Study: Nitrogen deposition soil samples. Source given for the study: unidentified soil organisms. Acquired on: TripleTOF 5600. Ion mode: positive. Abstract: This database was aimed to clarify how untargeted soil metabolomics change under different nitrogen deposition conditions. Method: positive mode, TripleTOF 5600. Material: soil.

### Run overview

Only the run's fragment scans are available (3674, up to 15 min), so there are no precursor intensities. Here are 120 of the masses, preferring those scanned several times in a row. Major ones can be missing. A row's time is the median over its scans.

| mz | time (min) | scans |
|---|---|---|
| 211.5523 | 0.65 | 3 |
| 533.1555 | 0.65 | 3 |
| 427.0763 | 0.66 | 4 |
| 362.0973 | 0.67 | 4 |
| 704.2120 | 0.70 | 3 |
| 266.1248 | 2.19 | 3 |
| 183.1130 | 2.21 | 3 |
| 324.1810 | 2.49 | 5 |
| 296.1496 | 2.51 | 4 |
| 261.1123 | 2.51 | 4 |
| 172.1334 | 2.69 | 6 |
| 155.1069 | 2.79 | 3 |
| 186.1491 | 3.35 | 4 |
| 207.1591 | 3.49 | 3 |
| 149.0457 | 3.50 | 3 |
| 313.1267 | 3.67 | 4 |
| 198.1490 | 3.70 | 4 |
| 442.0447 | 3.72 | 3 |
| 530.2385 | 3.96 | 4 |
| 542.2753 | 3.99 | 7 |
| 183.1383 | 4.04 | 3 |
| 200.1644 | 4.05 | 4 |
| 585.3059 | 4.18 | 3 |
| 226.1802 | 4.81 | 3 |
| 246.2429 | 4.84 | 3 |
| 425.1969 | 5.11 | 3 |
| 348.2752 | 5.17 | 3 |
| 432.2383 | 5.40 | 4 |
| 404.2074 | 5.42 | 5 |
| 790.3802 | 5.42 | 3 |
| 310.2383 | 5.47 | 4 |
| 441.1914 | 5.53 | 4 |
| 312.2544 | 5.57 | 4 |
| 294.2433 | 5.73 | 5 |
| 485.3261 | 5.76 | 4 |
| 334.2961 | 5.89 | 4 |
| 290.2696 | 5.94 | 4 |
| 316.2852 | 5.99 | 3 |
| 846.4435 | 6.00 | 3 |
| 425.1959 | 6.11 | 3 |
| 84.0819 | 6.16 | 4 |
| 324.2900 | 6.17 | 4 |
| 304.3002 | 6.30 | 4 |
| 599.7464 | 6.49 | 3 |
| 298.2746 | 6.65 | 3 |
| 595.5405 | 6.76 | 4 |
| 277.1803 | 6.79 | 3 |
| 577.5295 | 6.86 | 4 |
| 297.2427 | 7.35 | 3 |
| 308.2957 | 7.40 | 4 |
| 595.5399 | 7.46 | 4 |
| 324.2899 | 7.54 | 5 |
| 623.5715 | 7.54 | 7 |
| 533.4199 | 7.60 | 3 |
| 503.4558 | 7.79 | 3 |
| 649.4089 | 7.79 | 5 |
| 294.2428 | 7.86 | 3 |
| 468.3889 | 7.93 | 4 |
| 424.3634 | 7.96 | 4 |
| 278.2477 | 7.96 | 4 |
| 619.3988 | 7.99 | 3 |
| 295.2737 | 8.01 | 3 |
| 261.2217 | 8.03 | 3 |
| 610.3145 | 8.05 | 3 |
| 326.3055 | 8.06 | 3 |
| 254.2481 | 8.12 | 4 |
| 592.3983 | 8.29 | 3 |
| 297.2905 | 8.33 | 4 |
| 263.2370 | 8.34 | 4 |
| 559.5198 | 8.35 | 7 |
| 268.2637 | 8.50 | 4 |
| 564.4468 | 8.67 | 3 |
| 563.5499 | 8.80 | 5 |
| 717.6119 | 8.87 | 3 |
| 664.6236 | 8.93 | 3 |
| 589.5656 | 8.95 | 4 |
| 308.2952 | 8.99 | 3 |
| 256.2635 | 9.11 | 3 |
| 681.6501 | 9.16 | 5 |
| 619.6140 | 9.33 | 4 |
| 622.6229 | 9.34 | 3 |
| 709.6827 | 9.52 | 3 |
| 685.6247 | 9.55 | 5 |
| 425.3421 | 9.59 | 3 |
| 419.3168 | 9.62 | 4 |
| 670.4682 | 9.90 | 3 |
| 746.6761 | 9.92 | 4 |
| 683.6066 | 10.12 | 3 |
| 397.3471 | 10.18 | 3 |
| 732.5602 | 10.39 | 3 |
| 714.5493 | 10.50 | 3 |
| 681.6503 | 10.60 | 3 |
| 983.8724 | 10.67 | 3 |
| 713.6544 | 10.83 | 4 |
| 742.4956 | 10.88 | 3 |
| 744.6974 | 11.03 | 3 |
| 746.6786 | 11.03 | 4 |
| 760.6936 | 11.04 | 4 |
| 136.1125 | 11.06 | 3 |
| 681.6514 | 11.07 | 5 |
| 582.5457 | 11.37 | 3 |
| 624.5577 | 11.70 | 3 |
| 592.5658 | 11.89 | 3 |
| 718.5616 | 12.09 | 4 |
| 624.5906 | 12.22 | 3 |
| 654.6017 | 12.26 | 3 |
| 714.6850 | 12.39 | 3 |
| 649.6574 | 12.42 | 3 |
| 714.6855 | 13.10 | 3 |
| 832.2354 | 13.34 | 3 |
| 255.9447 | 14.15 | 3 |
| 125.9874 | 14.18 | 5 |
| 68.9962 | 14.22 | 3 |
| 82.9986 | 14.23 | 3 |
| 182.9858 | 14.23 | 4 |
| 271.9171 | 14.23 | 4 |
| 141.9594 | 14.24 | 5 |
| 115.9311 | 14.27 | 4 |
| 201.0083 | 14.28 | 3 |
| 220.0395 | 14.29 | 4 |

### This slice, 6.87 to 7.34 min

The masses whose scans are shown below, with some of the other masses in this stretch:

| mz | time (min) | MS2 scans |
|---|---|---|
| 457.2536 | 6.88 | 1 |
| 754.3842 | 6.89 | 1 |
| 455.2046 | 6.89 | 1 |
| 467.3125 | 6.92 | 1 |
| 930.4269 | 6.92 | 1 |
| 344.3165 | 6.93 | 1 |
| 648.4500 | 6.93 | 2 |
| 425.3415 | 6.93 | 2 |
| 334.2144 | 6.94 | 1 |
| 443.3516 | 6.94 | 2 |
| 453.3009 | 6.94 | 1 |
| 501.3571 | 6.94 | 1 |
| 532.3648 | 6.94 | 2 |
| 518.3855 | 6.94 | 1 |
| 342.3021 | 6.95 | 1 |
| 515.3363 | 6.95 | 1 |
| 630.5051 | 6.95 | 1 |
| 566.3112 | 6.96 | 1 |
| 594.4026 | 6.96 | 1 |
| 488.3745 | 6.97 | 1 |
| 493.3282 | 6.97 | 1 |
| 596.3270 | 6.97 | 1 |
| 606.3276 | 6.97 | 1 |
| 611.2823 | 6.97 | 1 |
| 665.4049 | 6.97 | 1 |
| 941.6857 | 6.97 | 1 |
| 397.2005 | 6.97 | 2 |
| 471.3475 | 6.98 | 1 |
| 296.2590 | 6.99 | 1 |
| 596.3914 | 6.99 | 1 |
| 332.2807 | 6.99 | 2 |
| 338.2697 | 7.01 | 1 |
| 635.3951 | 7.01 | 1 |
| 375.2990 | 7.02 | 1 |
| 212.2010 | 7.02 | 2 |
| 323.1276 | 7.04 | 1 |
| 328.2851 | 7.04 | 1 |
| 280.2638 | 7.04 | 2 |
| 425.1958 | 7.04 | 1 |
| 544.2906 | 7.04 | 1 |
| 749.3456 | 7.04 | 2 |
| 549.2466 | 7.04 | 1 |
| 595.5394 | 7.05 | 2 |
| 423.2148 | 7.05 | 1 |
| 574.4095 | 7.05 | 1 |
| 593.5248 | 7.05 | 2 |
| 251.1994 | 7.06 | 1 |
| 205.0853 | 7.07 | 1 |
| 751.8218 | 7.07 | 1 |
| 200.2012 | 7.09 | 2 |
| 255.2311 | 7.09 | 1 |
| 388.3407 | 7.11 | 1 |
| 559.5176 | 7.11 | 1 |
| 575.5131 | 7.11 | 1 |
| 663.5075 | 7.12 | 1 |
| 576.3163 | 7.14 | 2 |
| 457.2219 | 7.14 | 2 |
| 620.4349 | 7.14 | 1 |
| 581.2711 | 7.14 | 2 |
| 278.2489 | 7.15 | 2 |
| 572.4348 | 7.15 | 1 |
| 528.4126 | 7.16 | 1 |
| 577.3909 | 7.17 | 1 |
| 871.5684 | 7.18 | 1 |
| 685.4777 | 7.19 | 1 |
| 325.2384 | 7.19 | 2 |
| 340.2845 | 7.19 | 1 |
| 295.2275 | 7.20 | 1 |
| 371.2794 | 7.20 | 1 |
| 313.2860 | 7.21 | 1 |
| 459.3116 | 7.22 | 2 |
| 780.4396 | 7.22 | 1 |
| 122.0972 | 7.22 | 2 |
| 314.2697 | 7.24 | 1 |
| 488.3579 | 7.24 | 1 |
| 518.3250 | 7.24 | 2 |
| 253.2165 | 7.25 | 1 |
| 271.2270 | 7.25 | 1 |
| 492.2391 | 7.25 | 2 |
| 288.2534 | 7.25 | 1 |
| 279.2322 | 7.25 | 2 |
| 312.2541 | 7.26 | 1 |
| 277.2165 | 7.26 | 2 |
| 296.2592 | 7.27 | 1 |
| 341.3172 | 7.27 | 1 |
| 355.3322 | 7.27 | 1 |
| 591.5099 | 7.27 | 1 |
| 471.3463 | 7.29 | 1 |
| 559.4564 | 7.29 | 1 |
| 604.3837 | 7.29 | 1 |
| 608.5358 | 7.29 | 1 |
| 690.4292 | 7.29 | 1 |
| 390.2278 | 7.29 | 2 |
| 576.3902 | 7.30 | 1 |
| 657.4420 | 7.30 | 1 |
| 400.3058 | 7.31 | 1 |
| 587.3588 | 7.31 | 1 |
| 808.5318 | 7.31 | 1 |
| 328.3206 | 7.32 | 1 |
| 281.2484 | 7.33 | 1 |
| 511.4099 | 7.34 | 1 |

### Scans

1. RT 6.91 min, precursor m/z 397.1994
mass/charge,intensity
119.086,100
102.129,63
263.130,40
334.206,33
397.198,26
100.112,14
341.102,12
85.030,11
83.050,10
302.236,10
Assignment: Best ion formula, uncertain: C24H29O5+. This scan alone may not settle the call.
Ranked candidates for C24H30O6 [M+H-H2O]+: 0.11 Dimethyldibenzylidene sorbitol, Cc1ccc(C2OC3COC(c4ccc(C)c(C)c4)OC3C(C(O)CO)O2)cc1C; 0.89 other
Peak assignments: 83.050: C5H7O+; 85.030: C4H5O2+; 119.086: C9H11+; 263.130: C15H19O4+; 397.198: C24H29O5+ (precursor)

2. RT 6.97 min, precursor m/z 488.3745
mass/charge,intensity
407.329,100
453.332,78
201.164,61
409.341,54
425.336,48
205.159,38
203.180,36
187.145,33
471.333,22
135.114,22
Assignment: Best ion formula, uncertain: C30H50NO4+.

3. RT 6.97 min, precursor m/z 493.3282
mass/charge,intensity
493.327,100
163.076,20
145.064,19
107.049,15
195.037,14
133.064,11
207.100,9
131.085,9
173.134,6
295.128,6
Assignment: Best ion formula, uncertain: C30H46NaO4+. Another ion of the same compound would help confirm this.
Peak assignments: 107.049: C7H7O+; 131.085: C10H11+; 133.064: C7H10NaO+; 163.076: C10H11O2+; 173.134: C13H17+; 207.100: C10H16NaO3+; 295.128: C17H20NaO3+; 493.327: C30H46NaO4+ (precursor)

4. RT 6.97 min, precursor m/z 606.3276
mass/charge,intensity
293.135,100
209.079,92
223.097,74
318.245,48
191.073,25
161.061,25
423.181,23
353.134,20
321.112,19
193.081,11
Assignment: The ion is C32H48NO10+.
Peak assignments: 161.061: C10H9O2+; 223.097: C12H15O4+; 293.135: C23H17+; 318.245: C20H32NO2+; 321.112: C20H17O4+

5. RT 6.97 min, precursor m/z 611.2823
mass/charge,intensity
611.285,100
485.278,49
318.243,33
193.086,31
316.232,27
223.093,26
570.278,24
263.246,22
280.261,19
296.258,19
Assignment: C32H44NaO10+; most likely C32H44O10 as [M+Na]+. No structure assigned. Another ion of the same compound would help confirm this.
Peak assignments: 223.093: C10H16NaO4+; 611.285: C32H44NaO10+ (precursor)

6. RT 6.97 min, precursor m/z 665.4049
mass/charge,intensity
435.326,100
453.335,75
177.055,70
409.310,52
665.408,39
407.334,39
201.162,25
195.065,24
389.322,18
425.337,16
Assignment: C40H57O8+; most likely C40H56O8 as [M+H]+. No structure assigned. Likely class: Prenol lipids.
Ranked candidates for C40H56O8 [M+H]+: 0.08 3-O-trans-Feruloyleuscaphic acid, COc1cc(C=CC(=O)OC2C(O)CC3(C)C(CCC4(C)C3CC=C3C5C(C(=O)O)(CCC(C)C5(C)O)CCC34C)C2(C)C)ccc1O; 0.04 COc1cc(C=CC(=O)OCC2(C)C(O)CCC3(C)C2CCC2(C)C3CC=C3C4C(C(=O)O)(CCC(C)C4(C)O)CCC32C)ccc1O; 0.88 other
Peak assignments: 177.055: C10H9O3+; 195.065: C10H11O4+; 201.162: C15H21+; 389.322: C29H41+; 407.334: C29H43O+; 409.310: C28H41O2+; 435.326: C30H43O2+; 453.335: C30H45O3+; 665.408: C40H57O8+ (precursor)

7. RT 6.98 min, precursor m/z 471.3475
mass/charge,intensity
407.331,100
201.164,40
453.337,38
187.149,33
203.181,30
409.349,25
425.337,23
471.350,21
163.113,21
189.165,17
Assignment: The ion is C30H47O4+.
Peak assignments: 163.113: C11H15O+; 187.149: C14H19+; 189.165: C14H21+; 201.164: C15H21+; 203.181: C15H23+; 407.331: C29H43O+ (CH2O2 + H2O lost); 409.349: C29H45O+ (CH2O3 lost); 453.337: C30H45O3+ (H2O lost); 471.350: C30H47O4+ (precursor)

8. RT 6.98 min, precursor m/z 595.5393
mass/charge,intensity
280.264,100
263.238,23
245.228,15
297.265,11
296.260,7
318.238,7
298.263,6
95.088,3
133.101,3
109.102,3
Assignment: Best ion formula, uncertain: C36H71N2O4+.
Peak assignments: 245.228: C18H29+; 263.238: C18H31O+; 280.264: C18H34NO+; 296.260: C18H34NO2+

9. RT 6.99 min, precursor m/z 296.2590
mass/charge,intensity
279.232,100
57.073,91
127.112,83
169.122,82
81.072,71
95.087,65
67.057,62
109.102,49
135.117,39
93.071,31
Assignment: The ion is C18H34NO2+.
Peak assignments: 93.071: C7H9+; 95.087: C7H11+; 109.102: C8H13+; 127.112: C8H15O+; 135.117: C10H15+; 169.122: C10H17O2+; 279.232: C18H31O2+ (NH3 lost)

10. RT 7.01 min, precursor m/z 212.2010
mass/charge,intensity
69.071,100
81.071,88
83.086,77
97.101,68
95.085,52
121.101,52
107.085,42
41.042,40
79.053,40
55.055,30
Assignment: The ion is C13H26NO+.
Peak assignments: 55.055: C4H7+; 69.071: C5H9+; 79.053: C6H7+; 81.071: C6H9+; 83.086: C6H11+; 95.085: C7H11+; 97.101: C7H13+; 107.085: C8H11+

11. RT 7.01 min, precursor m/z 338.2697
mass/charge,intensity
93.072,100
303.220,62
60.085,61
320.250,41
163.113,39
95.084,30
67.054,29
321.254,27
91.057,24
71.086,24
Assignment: C20H36NO3+; most likely C20H32O3 as [M+NH4]+. No structure assigned.

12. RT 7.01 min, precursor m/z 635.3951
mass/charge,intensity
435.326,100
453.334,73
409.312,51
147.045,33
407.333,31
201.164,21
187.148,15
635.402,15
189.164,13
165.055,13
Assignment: C39H55O7+; most likely C39H54O7 as [M+H]+. No structure assigned.
Peak assignments: 147.045: C9H7O2+; 165.055: C9H9O3+; 187.148: C14H19+; 189.164: C14H21+; 201.164: C15H21+; 407.333: C29H43O+; 409.312: C28H41O2+; 435.326: C30H43O2+; 453.334: C30H45O3+; 635.402: C39H55O7+ (precursor)

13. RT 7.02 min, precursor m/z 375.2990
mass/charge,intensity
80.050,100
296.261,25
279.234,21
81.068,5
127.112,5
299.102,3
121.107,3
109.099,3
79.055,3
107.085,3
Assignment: C23H39N2O2+; most likely C23H38N2O2 as [M+H]+. No structure assigned.
Peak assignments: 80.050: C5H6N+; 127.112: C8H15O+; 279.234: C18H31O2+ (C5H8N2 lost); 296.261: C18H34NO2+ (C5H5N lost)

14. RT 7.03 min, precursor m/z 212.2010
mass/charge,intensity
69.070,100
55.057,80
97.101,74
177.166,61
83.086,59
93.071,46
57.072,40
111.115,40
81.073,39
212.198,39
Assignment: C13H26NO+; most likely C13H25NO as [M+H]+. No structure assigned. This scan alone may not settle the call.
Ranked candidates for C13H25NO [M+H]+: 0.12 N-Ethyl-4-menthane-3-carboxamide, CCNC(=O)C1CC(C)CCC1C(C)C; 0.88 other
Peak assignments: 69.070: C5H9+; 83.086: C6H11+; 93.071: C7H9+; 97.101: C7H13+; 177.166: C13H21+ (H2O + NH3 lost)

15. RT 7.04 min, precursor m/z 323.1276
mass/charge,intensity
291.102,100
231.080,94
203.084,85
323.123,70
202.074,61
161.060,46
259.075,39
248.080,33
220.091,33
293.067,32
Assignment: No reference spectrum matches. No formula scored well. Mass differences fit CH4O to 291.102.

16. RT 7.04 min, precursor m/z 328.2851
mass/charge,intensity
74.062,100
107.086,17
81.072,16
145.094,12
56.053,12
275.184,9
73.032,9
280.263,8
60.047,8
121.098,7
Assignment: The ion is C19H38NO3+. This scan alone may not settle the call. Some main peaks are unassigned, so the spectrum may be mixed.

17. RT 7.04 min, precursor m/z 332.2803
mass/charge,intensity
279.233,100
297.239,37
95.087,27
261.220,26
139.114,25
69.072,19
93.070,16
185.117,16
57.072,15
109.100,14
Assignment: C18H38NO4+; most likely C18H34O4 as [M+NH4]+. No structure assigned.
Peak assignments: 93.070: C7H9+; 95.087: C7H11+; 109.100: C8H13+; 261.220: C18H29O+; 279.233: C18H31O2+ (2 H2O + NH3 lost)

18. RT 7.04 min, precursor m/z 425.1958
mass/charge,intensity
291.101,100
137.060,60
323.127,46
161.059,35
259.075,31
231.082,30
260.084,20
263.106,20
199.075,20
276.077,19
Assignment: C25H29O6+; most likely C25H28O6 as [M+H]+. No structure assigned.
Ranked candidates for C25H30O7 [M+H-H2O]+: 0.11 COc1cc(C2Oc3c(OC)cc(C=CCO)cc3C2COC(=O)CC(C)C)ccc1O (in silico); 0.89 other
Peak assignments: 137.060: C8H9O2+; 161.059: C10H9O2+; 199.075: C13H11O2+; 231.082: C17H11O+; 263.106: C18H15O2+; 291.101: C19H15O3+; 323.127: C20H19O4+

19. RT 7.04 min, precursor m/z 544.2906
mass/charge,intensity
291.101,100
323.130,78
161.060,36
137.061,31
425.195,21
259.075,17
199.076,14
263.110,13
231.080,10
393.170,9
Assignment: C30H42NO8+; most likely C30H38O8 as [M+NH4]+. No structure assigned. Likely class: 2-arylbenzofuran flavonoids.
Ranked candidates for C30H38O8 [M+NH4]+: 0.49 COc1cc(C2Oc3c(OC)cc(C=CCOC(=O)CC(C)C)cc3C2COC(=O)CC(C)C)ccc1O; 0.51 other
Peak assignments: 137.061: C8H9O2+; 161.060: C10H9O2+; 199.076: C13H11O2+; 231.080: C17H11O+; 259.075: C18H11O2+; 291.101: C19H15O3+; 323.130: C20H19O4+; 425.195: C25H29O6+

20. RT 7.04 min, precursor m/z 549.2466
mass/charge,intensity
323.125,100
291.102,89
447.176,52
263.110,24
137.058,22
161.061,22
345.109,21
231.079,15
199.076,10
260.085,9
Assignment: Elutes with scan 19, and the two masses fit one molecule, C30H38O8, as [M+NH4]+ there and [M+Na]+ here. [M+Na]+ of C30H38O8, probably COc1cc(C2Oc3c(OC)cc(C=CCOC(=O)CC(C)C)cc3C2COC(=O)CC(C)C)ccc1O. Likely class: 2-arylbenzofuran flavonoids.
Ranked candidates for C30H38O8 [M+Na]+: 0.73 COc1cc(C2Oc3c(OC)cc(C=CCOC(=O)CC(C)C)cc3C2COC(=O)CC(C)C)ccc1O; 0.27 other
Peak assignments: 137.058: C6H10NaO2+; 161.061: C10H9O2+; 199.076: C13H11O2+; 231.079: C15H12NaO+; 323.125: C18H20NaO4+; 345.109: C20H18NaO4+; 447.176: C25H28NaO6+

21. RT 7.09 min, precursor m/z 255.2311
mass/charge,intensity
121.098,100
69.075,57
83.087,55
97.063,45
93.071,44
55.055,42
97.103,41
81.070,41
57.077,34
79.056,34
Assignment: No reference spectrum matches. No formula scored well. By mass alone: 81.070 C6H9+, 55.055 C4H7+.

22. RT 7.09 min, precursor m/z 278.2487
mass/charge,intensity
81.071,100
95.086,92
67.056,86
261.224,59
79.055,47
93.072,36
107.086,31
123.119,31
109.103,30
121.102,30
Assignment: The ion is C18H32NO+.
Peak assignments: 67.056: C5H7+; 79.055: C6H7+; 81.071: C6H9+; 95.086: C7H11+; 107.086: C8H11+; 121.102: C9H13+; 123.119: C9H15+; 261.224: C18H29O+ (NH3 lost)

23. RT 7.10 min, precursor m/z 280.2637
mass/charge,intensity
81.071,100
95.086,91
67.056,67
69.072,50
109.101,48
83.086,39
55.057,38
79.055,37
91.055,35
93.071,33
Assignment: The ion is C18H34NO+.
Peak assignments: 67.056: C5H7+; 69.072: C5H9+; 79.055: C6H7+; 81.071: C6H9+; 83.086: C6H11+; 91.055: C7H7+; 93.071: C7H9+; 95.086: C7H11+; 109.101: C8H13+

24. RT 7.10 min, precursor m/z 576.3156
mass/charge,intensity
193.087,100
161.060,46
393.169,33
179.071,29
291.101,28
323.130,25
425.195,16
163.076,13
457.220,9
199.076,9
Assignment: C31H46NO9+; most likely C31H42O9 as [M+NH4]+. No structure assigned.
Ranked candidates for C31H42O9 [M+NH4]+: 0.13 COc1cc(C(OC)C(COC(=O)CC(C)C)Oc2ccc(C=CCOC(=O)CC(C)C)cc2OC)ccc1O; 0.87 other
Peak assignments: 161.060: C10H9O2+; 163.076: C10H11O2+; 179.071: C10H11O3+; 193.087: C11H13O3+; 199.076: C13H11O2+; 291.101: C19H15O3+; 457.220: C26H33O7+

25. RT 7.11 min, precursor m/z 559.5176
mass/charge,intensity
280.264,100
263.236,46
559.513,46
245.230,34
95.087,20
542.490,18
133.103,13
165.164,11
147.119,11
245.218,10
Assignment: The ion is C36H67N2O2+.
Peak assignments: 95.087: C7H11+; 165.164: C12H21+; 263.236: C18H31O+; 280.264: C18H34NO+; 542.490: C36H64NO2+ (NH3 lost)

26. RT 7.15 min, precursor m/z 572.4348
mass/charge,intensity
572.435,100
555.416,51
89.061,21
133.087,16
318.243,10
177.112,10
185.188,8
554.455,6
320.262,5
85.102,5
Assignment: [M+NH4]+ of C28H58O10; a weak lead is CCCCCCCCCCOCCOCCOCCOCCOCCOCCOCCOCCOCCO or something close to it. Likely class: Organooxygen compounds.
Peak assignments: 85.102: C6H13+; 89.061: C4H9O2+; 133.087: C6H13O3+; 177.112: C8H17O4+; 555.416: C28H59O10+ (NH3 lost); 572.435: C28H62NO10+ (precursor)

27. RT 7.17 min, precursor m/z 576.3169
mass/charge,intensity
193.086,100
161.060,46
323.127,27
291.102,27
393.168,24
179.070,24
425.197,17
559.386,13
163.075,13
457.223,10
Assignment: C31H46NO9+; most likely C31H42O9 as [M+NH4]+. No structure assigned.
Ranked candidates for C31H42O9 [M+NH4]+: 0.13 COc1cc(C(OC)C(COC(=O)CC(C)C)Oc2ccc(C=CCOC(=O)CC(C)C)cc2OC)ccc1O; 0.87 other
Peak assignments: 161.060: C10H9O2+; 163.075: C10H11O2+; 179.070: C10H11O3+; 193.086: C11H13O3+; 291.102: C19H15O3+; 457.223: C26H33O7+

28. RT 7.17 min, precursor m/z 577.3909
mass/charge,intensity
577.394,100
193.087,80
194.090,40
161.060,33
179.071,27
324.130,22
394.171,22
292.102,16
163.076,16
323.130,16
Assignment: Elutes with scan 26, and together they fit one molecule, C28H58O10, as [M+NH4]+ there and [M+Na]+ here. The ion is then C28H58NaO10+.
Peak assignments: 161.060: C10H9O2+; 163.076: C10H11O2+; 179.071: C10H11O3+; 193.087: C11H13O3+; 323.130: C11H24NaO9+; 577.394: C28H58NaO10+ (precursor)

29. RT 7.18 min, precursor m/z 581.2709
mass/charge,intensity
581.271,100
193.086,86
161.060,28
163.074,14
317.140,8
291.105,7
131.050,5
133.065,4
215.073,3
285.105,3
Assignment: Appears at about the same time as scan 24, and together they fit one molecule, C31H42O9, as [M+NH4]+ there and [M+Na]+ here. [M+Na]+ of C31H42O9; best candidate, uncertain: COc1cc(C(OC)C(COC(=O)CC(C)C)Oc2ccc(C=CCOC(=O)CC(C)C)cc2OC)ccc1O. Likely class: Phenols.
Ranked candidates for C31H42O9 [M+Na]+: 0.53 COc1cc(C(OC)C(COC(=O)CC(C)C)Oc2ccc(C=CCOC(=O)CC(C)C)cc2OC)ccc1O; 0.47 other
Peak assignments: 131.050: C9H7O+; 133.065: C9H9O+; 161.060: C10H9O2+; 163.074: C8H12NaO2+; 193.086: C11H13O3+; 215.073: C13H11O3+; 317.140: C18H21O5+; 581.271: C31H42NaO9+ (precursor)

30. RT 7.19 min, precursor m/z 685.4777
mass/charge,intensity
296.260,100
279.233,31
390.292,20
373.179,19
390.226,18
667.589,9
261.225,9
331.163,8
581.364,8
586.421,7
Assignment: Best ion formula, uncertain: C35H65N4O9+. This scan alone may not settle the call.
Ranked candidates for C35H61N3O9 [M+NH4]+: 0.09 Enniatin I, CCC(C)C1OC(=O)C(C(C)C)N(C)C(=O)C(C(C)C)OC(=O)C(C(C)C)N(C)C(=O)C(C(C)CC)OC(=O)C(C(C)C)N(C)C1=O; 0.07 Enniatin A1, CCC(C)C1C(=O)OC(C(C)C)C(=O)N(C)C(C(C)CC)C(=O)OC(C(C)C)C(=O)N(C)C(C(C)C)C(=O)OC(C(C)C)C(=O)N1C; 0.84 other
Peak assignments: 279.233: C18H31O2+; 296.260: C18H34NO2+; 390.226: C17H32N3O7+; 586.421: C34H56N3O5+

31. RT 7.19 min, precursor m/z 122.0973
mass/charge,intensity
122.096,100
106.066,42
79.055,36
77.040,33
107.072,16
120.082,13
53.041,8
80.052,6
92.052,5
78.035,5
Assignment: C8H12N+; most likely C8H11N as [M+H]+. No structure assigned.
Ranked candidates for C8H11N [M+H]+: 0.28 2,4,6-Trimethylpyridine, Cc1cc(C)nc(C)c1; 0.06 2,3,6-trimethylpyridine, Cc1ccc(C)c(C)n1; 0.04 2,3,5-Trimethylpyridine, Cc1cnc(C)c(C)c1; 0.62 other
Peak assignments: 77.040: C6H5+ (C2H7N lost); 78.035: C5H4N+ (C3H8 lost); 79.055: C6H7+ (C2H5N lost); 106.066: C7H8N+ (CH4 lost); 122.096: C8H12N+ (precursor)

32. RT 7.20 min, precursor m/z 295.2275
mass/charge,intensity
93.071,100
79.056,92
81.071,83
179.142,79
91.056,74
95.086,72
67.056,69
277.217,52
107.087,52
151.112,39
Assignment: C18H31O3+; most likely C18H30O3 as [M+H]+. No structure assigned.
Peak assignments: 67.056: C5H7+; 79.056: C6H7+; 81.071: C6H9+; 91.056: C7H7+; 93.071: C7H9+; 95.086: C7H11+; 107.087: C8H11+; 151.112: C10H15O+; 179.142: C12H19O+; 277.217: C18H29O2+ (H2O lost)

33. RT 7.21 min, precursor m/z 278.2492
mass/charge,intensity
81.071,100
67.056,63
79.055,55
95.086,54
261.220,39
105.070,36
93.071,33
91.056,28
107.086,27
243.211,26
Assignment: The ion is C18H32NO+.
Peak assignments: 67.056: C5H7+; 79.055: C6H7+; 81.071: C6H9+; 91.056: C7H7+; 93.071: C7H9+; 95.086: C7H11+; 105.070: C8H9+; 107.086: C8H11+; 243.211: C18H27+ (H2O + NH3 lost); 261.220: C18H29O+ (NH3 lost)

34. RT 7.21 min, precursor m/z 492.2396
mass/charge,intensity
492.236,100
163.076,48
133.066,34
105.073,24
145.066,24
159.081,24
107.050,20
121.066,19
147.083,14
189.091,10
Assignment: The ion is C29H34NO6+.
Peak assignments: 107.050: C7H7O+; 121.066: C8H9O+; 133.066: C9H9O+; 145.066: C10H9O+; 159.081: C11H11O+; 163.076: C10H11O2+; 189.091: C12H13O2+; 492.236: C29H34NO6+ (precursor)

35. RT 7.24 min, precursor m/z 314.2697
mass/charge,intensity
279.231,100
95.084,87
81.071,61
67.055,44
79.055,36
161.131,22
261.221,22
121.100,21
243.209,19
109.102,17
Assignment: C18H36NO3+; most likely C18H32O3 as [M+NH4]+. No structure assigned.
Peak assignments: 67.055: C5H7+; 79.055: C6H7+; 81.071: C6H9+; 109.102: C8H13+; 121.100: C9H13+; 243.209: C18H27+; 261.221: C18H29O+ (2 H2O + NH3 lost); 279.231: C18H31O2+ (H2O + NH3 lost)

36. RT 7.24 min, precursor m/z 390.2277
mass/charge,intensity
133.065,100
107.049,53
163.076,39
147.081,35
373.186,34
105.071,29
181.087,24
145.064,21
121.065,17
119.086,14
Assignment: The ion is C22H32NO5+.
Peak assignments: 105.071: C8H9+; 107.049: C7H7O+; 119.086: C9H11+; 121.065: C8H9O+; 133.065: C9H9O+; 145.064: C10H9O+; 147.081: C10H11O+; 163.076: C10H11O2+; 181.087: C10H13O3+

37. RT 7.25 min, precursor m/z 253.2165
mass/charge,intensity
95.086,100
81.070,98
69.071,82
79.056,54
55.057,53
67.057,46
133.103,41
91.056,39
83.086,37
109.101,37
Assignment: The ion is C16H29O2+.
Peak assignments: 69.071: C5H9+; 81.070: C6H9+; 83.086: C6H11+; 91.056: C7H7+; 95.086: C7H11+; 109.101: C8H13+

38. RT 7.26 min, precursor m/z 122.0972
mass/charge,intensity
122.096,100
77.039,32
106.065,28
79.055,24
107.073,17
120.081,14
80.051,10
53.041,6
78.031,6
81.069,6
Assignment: C8H12N+; most likely C8H11N as [M+H]+. No structure assigned. Likely class: Pyridines and derivatives.
Ranked candidates for C8H11N [M+H]+: 0.28 2,4,6-Trimethylpyridine, Cc1cc(C)nc(C)c1; 0.06 2,3,6-trimethylpyridine, Cc1ccc(C)c(C)n1; 0.04 2,3,5-Trimethylpyridine, Cc1cnc(C)c(C)c1; 0.62 other
Peak assignments: 77.039: C6H5+ (C2H7N lost); 79.055: C6H7+ (C2H5N lost); 81.069: C6H9+ (C2H3N lost); 106.065: C7H8N+ (CH4 lost); 122.096: C8H12N+ (precursor)

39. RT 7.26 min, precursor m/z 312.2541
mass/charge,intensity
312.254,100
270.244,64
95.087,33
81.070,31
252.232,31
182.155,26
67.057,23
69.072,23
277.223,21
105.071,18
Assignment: Appears at about the same time as scan 32, and together they fit one molecule, C18H30O3, as [M+H]+ there and [M+NH4]+ here. The ion is then C18H34NO3+.
Peak assignments: 81.070: C6H9+; 95.087: C7H11+; 105.071: C8H9+; 182.155: C11H20NO+; 252.232: C16H30NO+ (C2H4O2 lost); 270.244: C16H32NO2+ (C2H2O lost); 312.254: C18H34NO3+ (precursor)

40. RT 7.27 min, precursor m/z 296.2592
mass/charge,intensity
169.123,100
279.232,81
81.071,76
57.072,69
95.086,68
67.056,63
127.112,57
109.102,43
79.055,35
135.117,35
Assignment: The ion is C18H34NO2+.
Peak assignments: 67.056: C5H7+; 79.055: C6H7+; 81.071: C6H9+; 95.086: C7H11+; 109.102: C8H13+; 127.112: C8H15O+; 135.117: C10H15+; 169.123: C10H17O2+; 279.232: C18H31O2+ (NH3 lost)

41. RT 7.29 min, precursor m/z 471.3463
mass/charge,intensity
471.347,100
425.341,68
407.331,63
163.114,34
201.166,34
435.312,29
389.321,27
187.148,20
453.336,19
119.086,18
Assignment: The ion is C30H47O4+.
Ranked candidates: 0.24 euscaphic acid, CC1CCC2(C(=O)O)CCC3(C)C(=CCC4C5(C)CC(O)C(O)C(C)(C)C5CCC43C)C2C1(C)O as [M+H-H2O]+; 0.07 CC1C(O)CC2(C(=O)O)CCC3(C)C(=CCC4C5(C)CC(O)C(O)C(C)(C)C5CCC43C)C2C1C as [M+H-H2O]+; 0.03 Lup-20(29)-en-28-oic acid, 2,3-dihydroxy-, C=C(C)C1CCC2(C(=O)O)CCC3(C)C(=CCC4C5(C)CC(O)C(O)C(C)(C)C5CCC43C)C12 as [M+H]+; 0.66 other
Peak assignments: 119.086: C9H11+; 187.148: C14H19+; 201.166: C15H21+; 389.321: C29H41+; 407.331: C29H43O+ (CH2O2 + H2O lost); 425.341: C29H45O2+ (CH2O2 lost); 453.336: C30H45O3+ (H2O lost); 471.347: C30H47O4+ (precursor)

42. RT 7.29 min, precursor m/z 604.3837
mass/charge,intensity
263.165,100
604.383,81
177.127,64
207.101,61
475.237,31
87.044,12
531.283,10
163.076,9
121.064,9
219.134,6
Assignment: [M+NH4]+ of C34H50O8: Cc1cc(CCC(=O)OCCOCCOCCOC(=O)CCc2cc(C)c(O)c(C(C)(C)C)c2)cc(C(C)(C)C)c1O, or an isomer much like it.
Ranked candidates for C34H50O8 [M+NH4]+: 0.40 Cc1cc(CCC(=O)OCCOCCOCCOC(=O)CCc2cc(C)c(O)c(C(C)(C)C)c2)cc(C(C)(C)C)c1O; 0.05 Cc1cc(O)c(C(C)(C)C)cc1CCC(=O)OCCOCCOCCOC(=O)CCc1cc(C(C)(C)C)c(O)cc1C; 0.55 other
Peak assignments: 87.044: C4H7O2+; 121.064: C8H9O+; 163.076: C10H11O2+; 177.127: C12H17O+; 207.101: C12H15O3+; 263.165: C16H23O3+; 475.237: C26H35O8+; 604.383: C34H54NO8+ (precursor)

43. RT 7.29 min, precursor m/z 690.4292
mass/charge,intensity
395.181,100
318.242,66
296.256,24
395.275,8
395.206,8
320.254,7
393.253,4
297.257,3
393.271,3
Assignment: [M+Na]+ of C35H61N3O9; a weak lead is Enniatin A1, CCC(C)C1C(=O)OC(C(C)C)C(=O)N(C)C(C(C)CC)C(=O)OC(C(C)C)C(=O)N(C)C(C(C)C)C(=O)OC(C(C)C)C(=O)N1C or something close to it. Another ion of the same compound would help confirm this.
Peak assignments: 296.256: C16H35NNaO2+

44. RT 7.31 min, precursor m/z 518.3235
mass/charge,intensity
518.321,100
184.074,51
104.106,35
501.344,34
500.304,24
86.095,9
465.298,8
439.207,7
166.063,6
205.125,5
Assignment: LPC 18:3, C26H48NO7P, [M+H]+; lysophosphatidylcholine by its class-specific fragments.
Peak assignments: 104.106: C5H14NO+; 166.063: C5H13NO3P+; 184.074: C5H15NO4P+; 205.125: C13H17O2+; 465.298: C23H46O7P+ (C3H3N lost); 518.321: C26H49NO7P+ (precursor)

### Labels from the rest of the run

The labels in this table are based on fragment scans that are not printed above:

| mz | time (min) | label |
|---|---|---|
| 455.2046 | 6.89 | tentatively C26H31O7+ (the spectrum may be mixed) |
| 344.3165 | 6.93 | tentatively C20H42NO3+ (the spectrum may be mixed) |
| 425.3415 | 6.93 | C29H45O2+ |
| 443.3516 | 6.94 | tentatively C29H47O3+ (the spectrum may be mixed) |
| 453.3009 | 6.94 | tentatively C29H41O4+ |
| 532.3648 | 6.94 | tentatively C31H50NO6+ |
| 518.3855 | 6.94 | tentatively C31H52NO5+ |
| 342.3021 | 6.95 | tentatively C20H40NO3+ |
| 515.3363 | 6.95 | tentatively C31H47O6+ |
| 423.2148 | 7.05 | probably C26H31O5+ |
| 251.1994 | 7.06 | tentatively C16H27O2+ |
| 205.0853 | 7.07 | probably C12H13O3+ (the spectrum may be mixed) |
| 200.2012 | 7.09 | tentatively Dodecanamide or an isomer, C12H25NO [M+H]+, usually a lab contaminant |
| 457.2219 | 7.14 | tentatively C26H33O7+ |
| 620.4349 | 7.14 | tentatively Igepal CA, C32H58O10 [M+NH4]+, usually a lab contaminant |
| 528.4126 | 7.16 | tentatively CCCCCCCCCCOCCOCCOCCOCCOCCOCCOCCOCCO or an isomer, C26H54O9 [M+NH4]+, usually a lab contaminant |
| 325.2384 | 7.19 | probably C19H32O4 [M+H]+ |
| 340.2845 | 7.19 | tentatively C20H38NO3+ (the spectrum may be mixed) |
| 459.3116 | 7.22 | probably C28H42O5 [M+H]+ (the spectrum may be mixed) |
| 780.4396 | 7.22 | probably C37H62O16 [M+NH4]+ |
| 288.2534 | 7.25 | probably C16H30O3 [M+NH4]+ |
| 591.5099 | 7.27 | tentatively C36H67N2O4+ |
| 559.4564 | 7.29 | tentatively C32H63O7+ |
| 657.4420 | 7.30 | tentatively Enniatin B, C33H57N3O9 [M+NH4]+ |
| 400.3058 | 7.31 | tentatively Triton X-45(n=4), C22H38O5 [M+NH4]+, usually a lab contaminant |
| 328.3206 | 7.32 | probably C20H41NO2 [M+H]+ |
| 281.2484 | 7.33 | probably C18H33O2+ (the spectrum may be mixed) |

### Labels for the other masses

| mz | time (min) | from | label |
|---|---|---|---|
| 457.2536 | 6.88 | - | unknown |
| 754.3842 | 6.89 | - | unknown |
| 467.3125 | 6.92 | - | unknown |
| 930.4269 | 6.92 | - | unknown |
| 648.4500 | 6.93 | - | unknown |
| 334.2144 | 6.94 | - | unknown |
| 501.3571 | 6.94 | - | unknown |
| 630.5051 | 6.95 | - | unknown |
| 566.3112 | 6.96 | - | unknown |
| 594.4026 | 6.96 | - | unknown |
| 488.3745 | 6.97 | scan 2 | tentatively C30H50NO4+ |
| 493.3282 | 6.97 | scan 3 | tentatively C30H46NaO4+ |
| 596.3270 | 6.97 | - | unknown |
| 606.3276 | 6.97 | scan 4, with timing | probably [M+NH4]+ of the molecule that gives 611.2823 (C32H44O10) |
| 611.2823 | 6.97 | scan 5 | probably C32H44O10 [M+Na]+ |
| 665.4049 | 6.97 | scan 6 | probably C40H56O8 [M+H]+ |
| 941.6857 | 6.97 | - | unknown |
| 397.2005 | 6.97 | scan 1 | tentatively C24H29O5+ |
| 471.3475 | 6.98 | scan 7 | C30H47O4+ |
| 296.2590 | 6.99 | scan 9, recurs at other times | C18H34NO2+ (perhaps background, or a peak's tail) |
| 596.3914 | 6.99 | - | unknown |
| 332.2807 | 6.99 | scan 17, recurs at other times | probably C18H34O4 [M+NH4]+ (perhaps background, or a peak's tail) |
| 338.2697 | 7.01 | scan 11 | probably C20H32O3 [M+NH4]+ |
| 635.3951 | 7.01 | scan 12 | probably C39H54O7 [M+H]+ |
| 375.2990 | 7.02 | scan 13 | probably C23H38N2O2 [M+H]+ |
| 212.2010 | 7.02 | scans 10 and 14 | probably C13H25NO [M+H]+ |
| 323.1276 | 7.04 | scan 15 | unknown |
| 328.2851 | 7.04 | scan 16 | probably C19H38NO3+ (the spectrum may be mixed) |
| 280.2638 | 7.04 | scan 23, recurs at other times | C18H34NO+ (perhaps background, or a peak's tail) |
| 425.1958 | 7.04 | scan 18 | probably C25H28O6 [M+H]+ |
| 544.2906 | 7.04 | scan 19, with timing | probably [M+NH4]+ of the molecule that gives 549.2466 (C30H38O8) |
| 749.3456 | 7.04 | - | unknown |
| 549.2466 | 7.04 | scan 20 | likely COc1cc(C2Oc3c(OC)cc(C=CCOC(=O)CC(C)C)cc3C2COC(=O)CC(C)C)ccc1O, C30H38O8 [M+Na]+ |
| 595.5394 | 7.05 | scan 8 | tentatively C36H71N2O4+ |
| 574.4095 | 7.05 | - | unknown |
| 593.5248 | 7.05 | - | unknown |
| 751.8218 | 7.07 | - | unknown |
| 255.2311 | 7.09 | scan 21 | unknown |
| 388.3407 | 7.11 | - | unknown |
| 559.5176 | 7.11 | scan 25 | C36H67N2O2+ |
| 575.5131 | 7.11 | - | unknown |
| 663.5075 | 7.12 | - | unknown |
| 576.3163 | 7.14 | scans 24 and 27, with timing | probably [M+NH4]+ of the molecule that gives 581.2711 (C31H42O9) |
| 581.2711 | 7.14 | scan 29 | tentatively COc1cc(C(OC)C(COC(=O)CC(C)C)Oc2ccc(C=CCOC(=O)CC(C)C)cc2OC)ccc1O, C31H42O9 [M+Na]+ |
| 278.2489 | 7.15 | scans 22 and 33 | C18H32NO+ |
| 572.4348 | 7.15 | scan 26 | tentatively CCCCCCCCCCOCCOCCOCCOCCOCCOCCOCCOCCOCCO or an isomer, C28H58O10 [M+NH4]+, usually a lab contaminant |
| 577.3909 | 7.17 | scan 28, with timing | probably [M+Na]+ of the molecule that gives 572.4348 (tentatively CCCCCCCCCCOCCOCCOCCOCCOCCOCCOCCOCCOCCO or an isomer), usually a lab contaminant |
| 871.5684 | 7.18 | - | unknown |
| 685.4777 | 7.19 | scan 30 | tentatively C35H65N4O9+ |
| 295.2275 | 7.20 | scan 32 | probably C18H30O3 [M+H]+ |
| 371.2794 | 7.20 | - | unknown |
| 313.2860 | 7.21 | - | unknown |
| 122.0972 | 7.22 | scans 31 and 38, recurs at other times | probably C8H11N [M+H]+ (perhaps background, or a peak's tail) |
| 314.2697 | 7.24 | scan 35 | probably C18H32O3 [M+NH4]+ |
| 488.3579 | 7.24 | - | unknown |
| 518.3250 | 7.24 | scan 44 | LPC 18:3, C26H48NO7P [M+H]+ |
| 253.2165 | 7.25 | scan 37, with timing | probably [M+H-H2O]+ of the molecule that gives 288.2534 (C16H30O3) |
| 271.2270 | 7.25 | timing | probably [M+H]+ of the molecule that gives 288.2534 (C16H30O3) |
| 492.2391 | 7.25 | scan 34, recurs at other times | C29H34NO6+ (perhaps background, or a peak's tail) |
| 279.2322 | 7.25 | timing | probably [M+H-H2O]+ of the molecule that gives 314.2697 (C18H32O3) |
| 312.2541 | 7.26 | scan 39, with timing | probably [M+NH4]+ of the molecule that gives 295.2275 (C18H30O3) |
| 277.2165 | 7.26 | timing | probably [M+H-H2O]+ of the molecule that gives 295.2275 (C18H30O3) |
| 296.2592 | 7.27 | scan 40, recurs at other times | C18H34NO2+ (perhaps background, or a peak's tail) |
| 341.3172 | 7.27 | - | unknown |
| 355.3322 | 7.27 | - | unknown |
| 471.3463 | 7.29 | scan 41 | C30H47O4+ |
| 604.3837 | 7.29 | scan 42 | Cc1cc(CCC(=O)OCCOCCOCCOC(=O)CCc2cc(C)c(O)c(C(C)(C)C)c2)cc(C(C)(C)C)c1O or an isomer, C34H50O8 [M+NH4]+, usually a lab contaminant |
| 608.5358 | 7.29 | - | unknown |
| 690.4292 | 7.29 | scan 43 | tentatively Enniatin A1 or an isomer, C35H61N3O9 [M+Na]+ |
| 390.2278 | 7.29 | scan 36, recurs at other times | C22H32NO5+ (perhaps background, or a peak's tail) |
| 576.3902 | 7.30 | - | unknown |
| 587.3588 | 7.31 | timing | probably [M+H]+ of the molecule that gives 604.3837 (C34H50O8), usually a lab contaminant |
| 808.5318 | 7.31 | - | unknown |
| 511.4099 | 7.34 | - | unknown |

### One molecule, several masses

- At 6.97 min, 2 masses probably come from one molecule, C32H44O10: 611.2823 [M+Na]+ and 606.3276 [M+NH4]+.
- At 7.04 min, 2 masses probably come from one molecule, likely COc1cc(C2Oc3c(OC)cc(C=CCOC(=O)CC(C)C)cc3C2COC(=O)CC(C)C)ccc1O (C30H38O8): 549.2466 [M+Na]+ and 544.2906 [M+NH4]+.
- At 7.14 min, 2 masses probably come from one molecule, tentatively COc1cc(C(OC)C(COC(=O)CC(C)C)Oc2ccc(C=CCOC(=O)CC(C)C)cc2OC)ccc1O (C31H42O9): 581.2711 [M+Na]+ and 576.3163 [M+NH4]+.
- At 7.15 min, 2 masses probably come from one molecule, tentatively CCCCCCCCCCOCCOCCOCCOCCOCCOCCOCCOCCOCCO or an isomer (C28H58O10), usually a lab contaminant: 572.4348 [M+NH4]+ and 577.3909 [M+Na]+.
- At 7.20 min, 3 masses probably come from one molecule, C18H30O3: 295.2275 [M+H]+, 312.2541 [M+NH4]+ and 277.2165 [M+H-H2O]+.
- At 7.24 min, 2 masses probably come from one molecule, C18H32O3: 314.2697 [M+NH4]+ and 279.2322 [M+H-H2O]+.
- At 7.25 min, 3 masses probably come from one molecule, C16H30O3: 288.2534 [M+NH4]+, 271.2270 [M+H]+ and 253.2165 [M+H-H2O]+.
- At 7.29 min, 2 masses probably come from one molecule, Cc1cc(CCC(=O)OCCOCCOCCOC(=O)CCc2cc(C)c(O)c(C(C)(C)C)c2)cc(C(C)(C)C)c1O or an isomer (C34H50O8), usually a lab contaminant: 604.3837 [M+NH4]+ and 587.3588 [M+H]+.